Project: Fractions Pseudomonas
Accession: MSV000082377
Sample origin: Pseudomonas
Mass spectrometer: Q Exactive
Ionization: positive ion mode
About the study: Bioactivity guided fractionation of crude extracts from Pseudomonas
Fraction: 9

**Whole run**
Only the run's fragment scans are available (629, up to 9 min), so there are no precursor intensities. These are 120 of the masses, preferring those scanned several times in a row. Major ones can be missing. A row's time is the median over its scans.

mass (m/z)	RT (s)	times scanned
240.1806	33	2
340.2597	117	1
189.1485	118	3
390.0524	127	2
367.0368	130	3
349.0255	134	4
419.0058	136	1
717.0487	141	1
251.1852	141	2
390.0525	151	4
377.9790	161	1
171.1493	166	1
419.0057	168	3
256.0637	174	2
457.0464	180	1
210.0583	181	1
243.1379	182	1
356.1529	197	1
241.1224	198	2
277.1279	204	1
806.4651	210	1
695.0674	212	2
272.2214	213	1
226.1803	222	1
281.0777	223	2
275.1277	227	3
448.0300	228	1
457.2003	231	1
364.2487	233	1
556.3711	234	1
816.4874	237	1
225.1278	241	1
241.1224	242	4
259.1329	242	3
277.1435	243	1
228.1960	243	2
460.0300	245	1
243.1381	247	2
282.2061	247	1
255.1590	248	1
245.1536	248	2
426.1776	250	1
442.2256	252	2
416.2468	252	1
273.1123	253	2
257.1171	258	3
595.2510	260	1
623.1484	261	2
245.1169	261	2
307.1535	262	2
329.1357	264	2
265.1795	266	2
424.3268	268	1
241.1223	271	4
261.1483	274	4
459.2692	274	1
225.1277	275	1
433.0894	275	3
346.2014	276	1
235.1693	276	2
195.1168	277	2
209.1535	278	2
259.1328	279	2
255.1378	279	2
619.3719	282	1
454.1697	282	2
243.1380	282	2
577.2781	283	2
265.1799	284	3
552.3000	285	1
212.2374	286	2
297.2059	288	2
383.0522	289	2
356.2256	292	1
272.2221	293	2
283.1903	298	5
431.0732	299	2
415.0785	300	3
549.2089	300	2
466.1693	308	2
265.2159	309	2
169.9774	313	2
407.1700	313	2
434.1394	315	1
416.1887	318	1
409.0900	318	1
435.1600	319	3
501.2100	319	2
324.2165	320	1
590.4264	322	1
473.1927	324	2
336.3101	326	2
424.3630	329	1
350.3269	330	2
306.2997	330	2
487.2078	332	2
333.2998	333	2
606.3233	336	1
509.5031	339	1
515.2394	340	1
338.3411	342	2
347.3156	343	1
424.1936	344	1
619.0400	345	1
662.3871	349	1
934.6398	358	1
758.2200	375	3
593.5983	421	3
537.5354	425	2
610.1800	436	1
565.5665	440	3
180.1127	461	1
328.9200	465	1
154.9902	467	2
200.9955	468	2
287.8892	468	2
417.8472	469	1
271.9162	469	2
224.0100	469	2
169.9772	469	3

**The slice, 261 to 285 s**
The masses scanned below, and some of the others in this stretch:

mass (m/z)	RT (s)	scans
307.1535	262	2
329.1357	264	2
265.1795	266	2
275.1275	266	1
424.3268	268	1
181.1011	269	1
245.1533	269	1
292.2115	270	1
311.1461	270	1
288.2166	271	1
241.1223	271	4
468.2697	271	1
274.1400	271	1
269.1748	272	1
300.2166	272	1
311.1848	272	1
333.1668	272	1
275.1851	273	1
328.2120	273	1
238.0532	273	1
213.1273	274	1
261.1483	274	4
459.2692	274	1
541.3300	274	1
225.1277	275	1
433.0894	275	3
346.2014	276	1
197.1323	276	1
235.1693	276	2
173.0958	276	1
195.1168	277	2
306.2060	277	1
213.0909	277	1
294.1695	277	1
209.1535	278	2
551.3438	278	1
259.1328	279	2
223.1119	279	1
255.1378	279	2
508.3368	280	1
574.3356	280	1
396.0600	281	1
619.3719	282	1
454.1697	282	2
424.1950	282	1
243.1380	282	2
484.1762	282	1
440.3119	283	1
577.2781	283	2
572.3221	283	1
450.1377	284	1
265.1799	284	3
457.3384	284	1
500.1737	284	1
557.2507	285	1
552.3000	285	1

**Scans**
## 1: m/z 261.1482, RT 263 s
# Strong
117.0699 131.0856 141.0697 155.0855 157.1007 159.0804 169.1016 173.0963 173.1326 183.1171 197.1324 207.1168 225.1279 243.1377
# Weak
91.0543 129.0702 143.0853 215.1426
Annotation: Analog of Damsin (C=C1C(=O)OC2C1CCC(C)C1CCC(=O)C12C); mass difference +12.0000, +C. That gives C16H20O3 ([M+H]+). The link is tentative.
Peaks:
- 91.0543: C7H7+ loss of C9H14O3
- 117.0699: C9H9+ loss of C7H12O3
- 129.0702: C10H9+ loss of C6H12O3
- 131.0856: C10H11+ loss of C6H10O3
- 141.0697: C11H9+ loss of C5H12O3
- 143.0853: C11H11+ loss of C5H10O3
- 155.0855: C12H11+ loss of C4H10O3
- 157.1007: C12H13+ loss of C4H8O3
- 159.0804: C11H11O+ loss of C5H10O2
- 169.1016: C13H13+ loss of C3H8O3
- 173.0963: C12H13O+ loss of C4H8O2
- 173.1326: C13H17+ loss of C3H4O3
- 183.1171: C14H15+ loss of C2H6O3
- 197.1324: C15H17+ loss of CH2O2 + H2O
- 207.1168: C16H15+ loss of 3 H2O
- 215.1426: C15H19O+ loss of CH2O2
- 225.1279: C16H17O+ loss of 2 H2O
- 243.1377: C16H19O2+ loss of H2O

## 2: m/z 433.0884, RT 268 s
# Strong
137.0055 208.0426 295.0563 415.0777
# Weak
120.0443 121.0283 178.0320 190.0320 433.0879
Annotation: Likely formula C20H20N2O5S2 ([M+H]+, ion C20H21N2O5S2+).
Peaks:
- 120.0443: C7H6NO+
- 121.0283: C7H5O2+
- 137.0055: C7H5OS+
- 178.0320: C9H8NOS+
- 208.0426: C10H10NO2S+
- 295.0563: C13H15N2O2S2+ loss of C7H6O3
- 415.0777: C20H19N2O4S2+ loss of H2O
- 433.0879: precursor

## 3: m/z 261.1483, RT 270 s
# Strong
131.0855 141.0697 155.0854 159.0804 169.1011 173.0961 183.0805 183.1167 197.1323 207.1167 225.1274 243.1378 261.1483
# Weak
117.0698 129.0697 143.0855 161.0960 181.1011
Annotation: The ion is C16H21O3+.
Peaks:
- 117.0698: C9H9+ loss of C7H12O3
- 129.0697: C10H9+ loss of C6H12O3
- 131.0855: C10H11+ loss of C6H10O3
- 141.0697: C11H9+ loss of C5H12O3
- 143.0855: C11H11+ loss of C5H10O3
- 155.0854: C12H11+ loss of C4H10O3
- 159.0804: C11H11O+ loss of C5H10O2
- 161.0960: C11H13O+ loss of C5H8O2
- 169.1011: C13H13+ loss of C3H8O3
- 173.0961: C12H13O+ loss of C4H8O2
- 181.1011: C14H13+
- 183.0805: C13H11O+
- 183.1167: C14H15+ loss of C2H6O3
- 197.1323: C15H17+ loss of CH2O2 + H2O
- 207.1167: C16H15+ loss of 3 H2O
- 225.1274: C16H17O+ loss of 2 H2O
- 243.1378: C16H19O2+ loss of H2O
- 261.1483: precursor

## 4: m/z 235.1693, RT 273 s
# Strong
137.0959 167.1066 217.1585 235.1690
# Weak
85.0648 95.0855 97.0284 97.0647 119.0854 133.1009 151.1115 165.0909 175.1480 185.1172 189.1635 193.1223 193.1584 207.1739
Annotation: The ion is C15H23O2+.
Peaks:
- 85.0648: C5H9O+ loss of C10H14O
- 95.0855: C7H11+ loss of C8H12O2
- 97.0284: C5H5O2+ loss of C10H18
- 97.0647: C6H9O+ loss of C9H14O
- 119.0854: C9H11+ loss of C6H12O2
- 133.1009: C10H13+ loss of C5H10O2
- 137.0959: C9H13O+ loss of C6H10O
- 151.1115: C10H15O+ loss of C5H8O
- 165.0909: C10H13O2+ loss of C5H10
- 167.1066: C10H15O2+ loss of C5H8
- 175.1480: C13H19+ loss of C2H4O2
- 189.1635: C14H21+ loss of CH2O2
- 193.1223: C12H17O2+ loss of C3H6
- 193.1584: C13H21O+ loss of C2H2O
- 207.1739: C14H23O+ loss of CO
- 217.1585: C15H21O+ loss of H2O
- 235.1690: precursor

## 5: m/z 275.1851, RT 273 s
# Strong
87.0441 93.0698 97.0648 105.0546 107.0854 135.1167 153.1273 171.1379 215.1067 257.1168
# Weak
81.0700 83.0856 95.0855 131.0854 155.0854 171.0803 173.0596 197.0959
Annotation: Likely formula C14H26O5 ([M+H]+, ion C14H27O5+).
Peaks:
- 81.0700: C6H9+ loss of C8H18O5
- 83.0856: C6H11+ loss of C8H16O5
- 87.0441: C4H7O2+ loss of C10H20O3
- 93.0698: C7H9+
- 95.0855: C7H11+ loss of C7H16O5
- 97.0648: C6H9O+ loss of C8H18O4
- 105.0546: C4H9O3+ loss of C10H18O2
- 107.0854: C8H11+
- 131.0854: C10H11+
- 135.1167: C10H15+
- 153.1273: C10H17O+ loss of C4H10O4
- 171.1379: C10H19O2+ loss of C4H8O3

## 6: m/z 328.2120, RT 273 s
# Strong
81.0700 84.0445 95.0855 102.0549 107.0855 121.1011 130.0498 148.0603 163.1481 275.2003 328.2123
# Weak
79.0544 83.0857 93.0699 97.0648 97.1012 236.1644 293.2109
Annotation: The ion is C17H30NO5+. Likely class: Carboxylic acids and derivatives.
Peaks:
- 79.0544: C6H7+
- 81.0700: C6H9+
- 83.0857: C6H11+
- 84.0445: C4H6NO+
- 93.0699: C7H9+
- 95.0855: C7H11+
- 97.0648: C6H9O+
- 97.1012: C7H13+
- 102.0549: C4H8NO2+
- 107.0855: C8H11+
- 121.1011: C9H13+
- 130.0498: C5H8NO3+ loss of C12H22O2
- 148.0603: C5H10NO4+ loss of C12H20O
- 163.1481: C12H19+ loss of C5H11NO5
- 236.1644: C14H22NO2+ loss of C3H8O3
- 328.2123: precursor

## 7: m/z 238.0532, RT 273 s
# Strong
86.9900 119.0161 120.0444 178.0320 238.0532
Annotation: Likely formula C11H11NO3S ([M+H]+, ion C11H12NO3S+).
Peaks:
- 86.9900: C3H3OS+ loss of C8H9NO2
- 119.0161: C4H7O2S+ loss of C7H5NO
- 120.0444: C7H6NO+ loss of C4H6O2S
- 178.0320: C9H8NOS+ loss of C2H4O2
- 238.0532: precursor
Chance of each structure for C11H11NO3S [M+H]+:
- COC(=O)C1CSC(c2ccccc2O)=N1: 46%
- not listed: 54%

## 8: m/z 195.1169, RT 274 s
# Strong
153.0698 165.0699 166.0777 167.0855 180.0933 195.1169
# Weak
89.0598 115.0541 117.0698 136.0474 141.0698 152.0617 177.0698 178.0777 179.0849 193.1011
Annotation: The ion is C15H15+.
Peaks:
- 117.0698: C9H9+ loss of C6H6
- 141.0698: C11H9+ loss of C4H6
- 153.0698: C12H9+ loss of C3H6
- 165.0699: C13H9+ loss of C2H6
- 166.0777: C13H10+•
- 167.0855: C13H11+ loss of C2H4
- 179.0849: C14H11+ loss of CH4
- 180.0933: C14H12+•
- 195.1169: precursor

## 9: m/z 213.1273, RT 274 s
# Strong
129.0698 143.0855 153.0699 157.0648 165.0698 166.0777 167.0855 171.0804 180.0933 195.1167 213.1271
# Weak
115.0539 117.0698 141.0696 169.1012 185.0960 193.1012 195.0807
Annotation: The ion is C15H17O+.
Peaks:
- 117.0698: C9H9+ loss of C6H8O
- 129.0698: C10H9+ loss of C5H8O
- 141.0696: C11H9+ loss of C4H8O
- 143.0855: C11H11+ loss of C4H6O
- 153.0699: C12H9+ loss of C3H8O
- 157.0648: C11H9O+ loss of C4H8
- 165.0698: C13H9+
- 166.0777: C13H10+•
- 167.0855: C13H11+ loss of C2H6O
- 169.1012: C13H13+ loss of C2H4O
- 171.0804: C12H11O+ loss of C3H6
- 180.0933: C14H12+•
- 185.0960: C13H13O+ loss of C2H4
- 195.1167: C15H15+ loss of H2O
- 213.1271: precursor

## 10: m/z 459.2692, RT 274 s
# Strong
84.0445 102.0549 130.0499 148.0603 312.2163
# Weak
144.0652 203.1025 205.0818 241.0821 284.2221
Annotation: [M+H]+ of C22H38N2O8; a weak lead is CCCCCCCCCCCC(=O)NC(CCC(=O)NC(CCC(=O)O)C(=O)O)C(=O)O or something close to it. Likely class: Carboxylic acids and derivatives.
Peaks:
- 84.0445: C4H6NO+
- 102.0549: C4H8NO2+
- 130.0499: C5H8NO3+
- 148.0603: C5H10NO4+
- 205.0818: C7H13N2O5+
- 284.2221: C16H30NO3+ loss of C6H9NO5
- 312.2163: C17H30NO4+ loss of C5H9NO4
Chance of each structure for C22H38N2O8 [M+H]+:
- CCCCCCCCCCCC(=O)NC(CCC(=O)NC(CCC(=O)O)C(=O)O)C(=O)O: 36%
- CCCCCCCCCCCC(=O)NC(CCC(=O)O)C(=O)NC(CCC(=O)O)C(=O)O (in silico): 7%
- CCCCCCCCCCCC(=O)NC(CCC(=O)O)C(=O)OC(=O)CCC(N)C(=O)O: 5%
- CCCCCCCCCCCC(=O)NC(CCC(=O)O)C(=O)OC(=O)C(N)CCC(=O)O: 5%
- not listed: 47%

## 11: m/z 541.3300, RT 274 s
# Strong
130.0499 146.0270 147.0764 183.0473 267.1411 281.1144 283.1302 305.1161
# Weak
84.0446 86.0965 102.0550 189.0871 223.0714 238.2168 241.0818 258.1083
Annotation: Fragments with one fitting formula: 147.0764 C5H11N2O3+, 130.0499 C5H8NO3+, 84.0446 C4H6NO+.

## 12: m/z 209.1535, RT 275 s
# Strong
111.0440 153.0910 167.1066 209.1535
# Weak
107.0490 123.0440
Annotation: The ion is C13H21O2+. Likely class: Benzene and substituted derivatives.
Peaks:
- 111.0440: C6H7O2+ loss of C7H14
- 123.0440: C7H7O2+ loss of C6H14
- 153.0910: C9H13O2+ loss of C4H8
- 167.1066: C10H15O2+ loss of C3H6
- 209.1535: precursor

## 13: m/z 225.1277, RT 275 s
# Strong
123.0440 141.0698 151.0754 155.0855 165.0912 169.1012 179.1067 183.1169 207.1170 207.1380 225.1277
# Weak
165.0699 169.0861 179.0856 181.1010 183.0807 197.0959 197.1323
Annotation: Elutes with scan 1, and the two masses fit one molecule, C16H20O3, as [M+H]+ there and [M+H-2H2O]+ here. The ion is then C16H17O+.
Peaks:
- 141.0698: C11H9+ loss of C5H8O
- 155.0855: C12H11+ loss of C4H6O
- 165.0699: C13H9+ loss of C3H8O
- 169.1012: C13H13+ loss of C3H4O
- 179.0856: C14H11+ loss of C2H6O
- 181.1010: C14H13+ loss of C2H4O
- 183.0807: C13H11O+ loss of C3H6
- 183.1169: C14H15+ loss of C2H2O
- 197.0959: C14H13O+ loss of C2H4
- 197.1323: C15H17+ loss of CO
- 207.1170: C16H15+ loss of H2O
- 225.1277: precursor

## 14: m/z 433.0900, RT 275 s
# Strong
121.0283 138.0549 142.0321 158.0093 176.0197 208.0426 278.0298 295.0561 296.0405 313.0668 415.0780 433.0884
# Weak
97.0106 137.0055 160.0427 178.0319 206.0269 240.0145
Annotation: Likely formula C20H20N2O5S2 ([M+H]+, ion C20H21N2O5S2+).
Peaks:
- 97.0106: C5H5S+
- 121.0283: C7H5O2+
- 137.0055: C7H5OS+
- 138.0549: C7H8NO2+
- 142.0321: C6H8NOS+
- 158.0093: C6H8NS2+
- 160.0427: C6H10NO2S+
- 176.0197: C6H10NOS2+
- 178.0319: C9H8NOS+
- 206.0269: C10H8NO2S+
- 208.0426: C10H10NO2S+
- 240.0145: C10H10NO2S2+ loss of C10H11NO3
- 278.0298: C13H12NO2S2+ loss of C7H9NO3
- 295.0561: C13H15N2O2S2+ loss of C7H6O3
- 296.0405: C13H14NO3S2+ loss of C7H7NO2
- 313.0668: C13H17N2O3S2+ loss of C7H4O2
- 415.0780: C20H19N2O4S2+ loss of H2O
- 433.0884: precursor

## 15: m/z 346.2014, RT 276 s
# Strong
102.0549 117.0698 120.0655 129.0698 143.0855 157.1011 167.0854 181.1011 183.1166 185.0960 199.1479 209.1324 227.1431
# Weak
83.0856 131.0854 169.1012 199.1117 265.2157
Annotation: The ion is C20H28NO4+. Likely class: Carboxylic acids and derivatives.
Peaks:
- 83.0856: C6H11+
- 102.0549: C4H8NO2+
- 117.0698: C9H9+
- 120.0655: C4H10NO3+
- 129.0698: C10H9+
- 131.0854: C10H11+
- 143.0855: C11H11+
- 157.1011: C12H13+ loss of C8H15NO4
- 167.0854: C13H11+ loss of C7H17NO4
- 169.1012: C13H13+ loss of C7H15NO4
- 181.1011: C14H13+ loss of C6H15NO4
- 183.1166: C14H15+ loss of C6H13NO4
- 185.0960: C13H13O+ loss of C7H15NO3
- 199.1117: C14H15O+ loss of C6H13NO3
- 199.1479: C15H19+ loss of C5H9NO4
- 209.1324: C16H17+ loss of C4H11NO4
- 227.1431: C16H19O+ loss of C4H9NO3

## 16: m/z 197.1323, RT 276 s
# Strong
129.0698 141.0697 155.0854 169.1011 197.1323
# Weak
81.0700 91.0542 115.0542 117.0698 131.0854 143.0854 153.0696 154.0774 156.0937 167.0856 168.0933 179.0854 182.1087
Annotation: The ion is C15H17+.
Peaks:
- 81.0700: C6H9+ loss of C9H8
- 91.0542: C7H7+ loss of C8H10
- 115.0542: C9H7+ loss of C6H10
- 117.0698: C9H9+ loss of C6H8
- 129.0698: C10H9+ loss of C5H8
- 141.0697: C11H9+ loss of C4H8
- 143.0854: C11H11+ loss of C4H6
- 153.0696: C12H9+ loss of C3H8
- 155.0854: C12H11+ loss of C3H6
- 167.0856: C13H11+ loss of C2H6
- 168.0933: C13H12+•
- 169.1011: C13H13+ loss of C2H4
- 197.1323: precursor

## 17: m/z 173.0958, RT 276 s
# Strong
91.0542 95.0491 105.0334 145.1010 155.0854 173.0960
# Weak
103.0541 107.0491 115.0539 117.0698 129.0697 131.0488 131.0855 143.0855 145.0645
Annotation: The ion is C12H13O+.
Peaks:
- 91.0542: C7H7+ loss of C5H6O
- 95.0491: C6H7O+ loss of C6H6
- 103.0541: C8H7+ loss of C4H6O
- 105.0334: C7H5O+ loss of C5H8
- 107.0491: C7H7O+ loss of C5H6
- 115.0539: C9H7+ loss of C3H6O
- 117.0698: C9H9+ loss of C3H4O
- 129.0697: C10H9+ loss of C2H4O
- 131.0488: C9H7O+ loss of C3H6
- 131.0855: C10H11+ loss of C2H2O
- 145.0645: C10H9O+ loss of C2H4
- 145.1010: C11H13+ loss of CO
- 155.0854: C12H11+ loss of H2O
- 173.0960: precursor

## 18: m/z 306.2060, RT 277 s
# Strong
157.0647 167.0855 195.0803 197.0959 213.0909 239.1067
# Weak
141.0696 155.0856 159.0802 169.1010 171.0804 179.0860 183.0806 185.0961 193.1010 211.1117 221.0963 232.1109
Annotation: The ion is C18H28NO3+. Another ion of the same compound would help confirm this. Some main peaks are unassigned, so the spectrum may be mixed.

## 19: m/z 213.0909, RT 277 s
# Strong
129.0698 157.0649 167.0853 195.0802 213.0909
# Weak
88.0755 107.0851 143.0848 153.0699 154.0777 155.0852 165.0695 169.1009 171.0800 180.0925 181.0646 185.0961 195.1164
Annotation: The ion is C14H13O2+.
Peaks:
- 129.0698: C10H9+ loss of C4H4O2
- 143.0848: C11H11+ loss of C3H2O2
- 153.0699: C12H9+ loss of C2H4O2
- 155.0852: C12H11+ loss of C2H2O2
- 157.0649: C11H9O+ loss of C3H4O
- 165.0695: C13H9+ loss of CH4O2
- 167.0853: C13H11+ loss of CH2O2
- 169.1009: C13H13+ loss of CO2
- 171.0800: C12H11O+ loss of C2H2O
- 181.0646: C13H9O+ loss of CH4O
- 185.0961: C13H13O+ loss of CO
- 195.0802: C14H11O+ loss of H2O
- 213.0909: precursor

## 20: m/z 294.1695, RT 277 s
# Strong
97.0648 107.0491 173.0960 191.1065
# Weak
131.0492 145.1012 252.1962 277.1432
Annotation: The ion is C16H24NO4+.
Peaks:
- 97.0648: C6H9O+ loss of C10H15NO3
- 107.0491: C7H7O+ loss of C9H17NO3
- 173.0960: C12H13O+ loss of C4H11NO3
- 191.1065: C12H15O2+ loss of C4H9NO2
- 277.1432: C16H21O4+ loss of NH3

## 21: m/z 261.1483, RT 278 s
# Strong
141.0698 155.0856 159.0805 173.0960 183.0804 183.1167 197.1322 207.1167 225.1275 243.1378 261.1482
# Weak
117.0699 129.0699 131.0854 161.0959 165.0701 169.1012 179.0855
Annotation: The ion is C16H21O3+.
Peaks:
- 117.0699: C9H9+ loss of C7H12O3
- 129.0699: C10H9+ loss of C6H12O3
- 131.0854: C10H11+ loss of C6H10O3
- 141.0698: C11H9+ loss of C5H12O3
- 155.0856: C12H11+ loss of C4H10O3
- 159.0805: C11H11O+ loss of C5H10O2
- 161.0959: C11H13O+ loss of C5H8O2
- 169.1012: C13H13+ loss of C3H8O3
- 173.0960: C12H13O+ loss of C4H8O2
- 179.0855: C14H11+
- 183.0804: C13H11O+
- 183.1167: C14H15+ loss of C2H6O3
- 197.1322: C15H17+ loss of CH2O2 + H2O
- 207.1167: C16H15+ loss of 3 H2O
- 225.1275: C16H17O+ loss of 2 H2O
- 243.1378: C16H19O2+ loss of H2O
- 261.1482: precursor

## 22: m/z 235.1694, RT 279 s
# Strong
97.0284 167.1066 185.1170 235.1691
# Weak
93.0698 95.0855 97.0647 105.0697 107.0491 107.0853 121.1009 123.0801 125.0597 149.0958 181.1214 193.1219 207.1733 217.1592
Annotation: Likely formula C15H22O2 ([M+H]+, ion C15H23O2+).
Peaks:
- 93.0698: C7H9+ loss of C8H14O2
- 95.0855: C7H11+ loss of C8H12O2
- 97.0284: C5H5O2+ loss of C10H18
- 97.0647: C6H9O+ loss of C9H14O
- 105.0697: C8H9+ loss of C7H14O2
- 107.0853: C8H11+ loss of C7H12O2
- 121.1009: C9H13+ loss of C6H10O2
- 123.0801: C8H11O+ loss of C7H12O
- 125.0597: C7H9O2+ loss of C8H14
- 149.0958: C10H13O+ loss of C5H10O
- 167.1066: C10H15O2+ loss of C5H8
- 181.1214: C11H17O2+ loss of C4H6
- 193.1219: C12H17O2+ loss of C3H6
- 207.1733: C14H23O+ loss of CO
- 217.1592: C15H21O+ loss of H2O
- 235.1691: precursor

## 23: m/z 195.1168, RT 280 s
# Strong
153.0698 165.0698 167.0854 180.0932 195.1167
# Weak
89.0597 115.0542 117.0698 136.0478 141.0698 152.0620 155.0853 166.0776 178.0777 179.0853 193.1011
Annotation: The ion is C15H15+.
Peaks:
- 141.0698: C11H9+ loss of C4H6
- 153.0698: C12H9+ loss of C3H6
- 165.0698: C13H9+ loss of C2H6
- 166.0776: C13H10+•
- 167.0854: C13H11+ loss of C2H4
- 179.0853: C14H11+ loss of CH4
- 180.0932: C14H12+•
- 195.1167: precursor

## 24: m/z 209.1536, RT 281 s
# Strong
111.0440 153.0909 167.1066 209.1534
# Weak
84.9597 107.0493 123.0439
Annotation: Likely 2-Butyl-5-propylresorcinol, CCCCc1c(O)cc(CCC)cc1O (C13H20O2, [M+H]+).
Peaks:
- 111.0440: C6H7O2+ loss of C7H14
- 123.0439: C7H7O2+ loss of C6H14
- 153.0909: C9H13O2+ (piece *c1c(O)cc(CCC)cc1O)
- 167.1066: C10H15O2+ loss of C3H6
- 209.1534: precursor
Chance of each structure for C13H20O2 [M+H]+:
- 2-Butyl-5-propylresorcinol, CCCCc1c(O)cc(CCC)cc1O: 71%
- not listed: 29%

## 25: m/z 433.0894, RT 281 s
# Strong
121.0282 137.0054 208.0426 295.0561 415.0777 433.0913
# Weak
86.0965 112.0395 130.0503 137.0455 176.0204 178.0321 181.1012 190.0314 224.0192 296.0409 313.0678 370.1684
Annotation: Likely formula C20H20N2O5S2 ([M+H]+, ion C20H21N2O5S2+). Likely class: Phenols.
Peaks:
- 86.0965: C5H12N+
- 121.0282: C7H5O2+
- 137.0054: C7H5OS+
- 178.0321: C9H8NOS+
- 208.0426: C10H10NO2S+
- 295.0561: C13H15N2O2S2+ loss of C7H6O3
- 313.0678: C13H17N2O3S2+ loss of C7H4O2
- 415.0777: C20H19N2O4S2+ loss of H2O
- 433.0913: precursor

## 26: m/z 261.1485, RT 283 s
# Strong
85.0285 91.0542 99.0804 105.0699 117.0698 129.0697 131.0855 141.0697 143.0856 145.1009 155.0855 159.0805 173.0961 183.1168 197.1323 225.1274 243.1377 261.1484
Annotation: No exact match. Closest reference: Damsin, C=C1C(=O)OC2C1CCC(C)C1CCC(=O)C12C ([M+H]+ 249.1485), shifted by +12.0000 (+C). Ion C16H21O3+, neutral C16H20O3. The scaffold is a hypothesis.
Peaks:
- 91.0542: C7H7+ loss of C9H14O3
- 105.0699: C8H9+ loss of C8H12O3
- 117.0698: C9H9+ loss of C7H12O3
- 129.0697: C10H9+ loss of C6H12O3
- 131.0855: C10H11+ loss of C6H10O3
- 141.0697: C11H9+ loss of C5H12O3
- 143.0856: C11H11+ loss of C5H10O3
- 145.1009: C11H13+ loss of C5H8O3
- 155.0855: C12H11+ loss of C4H10O3
- 159.0805: C11H11O+ loss of C5H10O2
- 173.0961: C12H13O+ loss of C4H8O2
- 183.1168: C14H15+ loss of C2H6O3
- 197.1323: C15H17+ loss of CH2O2 + H2O
- 225.1274: C16H17O+ loss of 2 H2O
- 243.1377: C16H19O2+ loss of H2O
- 261.1484: precursor

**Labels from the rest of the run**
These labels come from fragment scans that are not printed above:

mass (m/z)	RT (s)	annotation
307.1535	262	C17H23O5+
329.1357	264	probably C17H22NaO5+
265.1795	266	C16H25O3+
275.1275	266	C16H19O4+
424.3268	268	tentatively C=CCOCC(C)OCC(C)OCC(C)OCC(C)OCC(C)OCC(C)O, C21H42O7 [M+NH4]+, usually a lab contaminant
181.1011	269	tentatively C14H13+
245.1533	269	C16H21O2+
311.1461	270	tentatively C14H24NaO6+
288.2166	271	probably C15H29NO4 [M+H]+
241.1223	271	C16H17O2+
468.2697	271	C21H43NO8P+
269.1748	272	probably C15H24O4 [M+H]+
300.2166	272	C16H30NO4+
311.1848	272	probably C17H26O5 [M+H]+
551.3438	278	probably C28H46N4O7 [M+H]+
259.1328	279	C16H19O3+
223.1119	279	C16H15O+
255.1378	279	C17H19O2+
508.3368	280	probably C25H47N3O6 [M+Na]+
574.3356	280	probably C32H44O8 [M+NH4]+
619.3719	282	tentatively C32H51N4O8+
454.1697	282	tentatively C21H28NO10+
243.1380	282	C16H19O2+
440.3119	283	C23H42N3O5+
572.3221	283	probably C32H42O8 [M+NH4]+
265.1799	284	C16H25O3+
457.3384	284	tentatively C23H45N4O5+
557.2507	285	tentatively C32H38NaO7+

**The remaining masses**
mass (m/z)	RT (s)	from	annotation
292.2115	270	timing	probably [M+NH4]+ of the molecule that gives 275.1851 (C14H26O5)
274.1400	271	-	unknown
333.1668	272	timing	probably [M+Na]+ of the molecule that gives 311.1848 (C17H26O5)
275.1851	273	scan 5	probably C14H26O5 [M+H]+
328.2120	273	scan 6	C17H30NO5+
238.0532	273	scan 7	probably C11H11NO3S [M+H]+
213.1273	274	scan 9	C15H17O+
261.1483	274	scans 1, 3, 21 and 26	probably C16H20O3 [M+H]+
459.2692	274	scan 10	tentatively CCCCCCCCCCCC(=O)NC(CCC(=O)NC(CCC(=O)O)C(=O)O)C(=O)O or an isomer, C22H38N2O8 [M+H]+
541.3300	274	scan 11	unknown
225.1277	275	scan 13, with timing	probably [M+H-2H2O]+ of the molecule that gives 261.1483 (C16H20O3)
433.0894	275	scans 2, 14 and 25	probably C20H20N2O5S2 [M+H]+
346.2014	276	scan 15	C20H28NO4+
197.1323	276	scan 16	C15H17+
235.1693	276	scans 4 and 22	probably C15H22O2 [M+H]+
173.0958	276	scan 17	C12H13O+
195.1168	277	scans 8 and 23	C15H15+
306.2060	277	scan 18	probably C18H28NO3+ (the spectrum may be mixed)
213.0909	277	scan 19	C14H13O2+
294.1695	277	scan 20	C16H24NO4+
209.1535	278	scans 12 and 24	likely 2-Butyl-5-propylresorcinol, C13H20O2 [M+H]+
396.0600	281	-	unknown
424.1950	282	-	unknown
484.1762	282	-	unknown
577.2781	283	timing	probably [M+Na]+ of the molecule that gives 572.3221 (C32H42O8)
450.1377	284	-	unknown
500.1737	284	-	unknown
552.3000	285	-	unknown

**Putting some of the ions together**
- At 272 s, 2 masses probably come from one molecule, C17H26O5: 311.1848 [M+H]+ and 333.1668 [M+Na]+.
- At 273 s, 2 masses probably come from one molecule, C14H26O5: 275.1851 [M+H]+ and 292.2115 [M+NH4]+.
- At 274 s, 2 masses probably come from one molecule, C16H20O3: 261.1483 [M+H]+ and 225.1277 [M+H-2H2O]+.
- At 283 s, 2 masses probably come from one molecule, C32H42O8: 572.3221 [M+NH4]+ and 577.2781 [M+Na]+.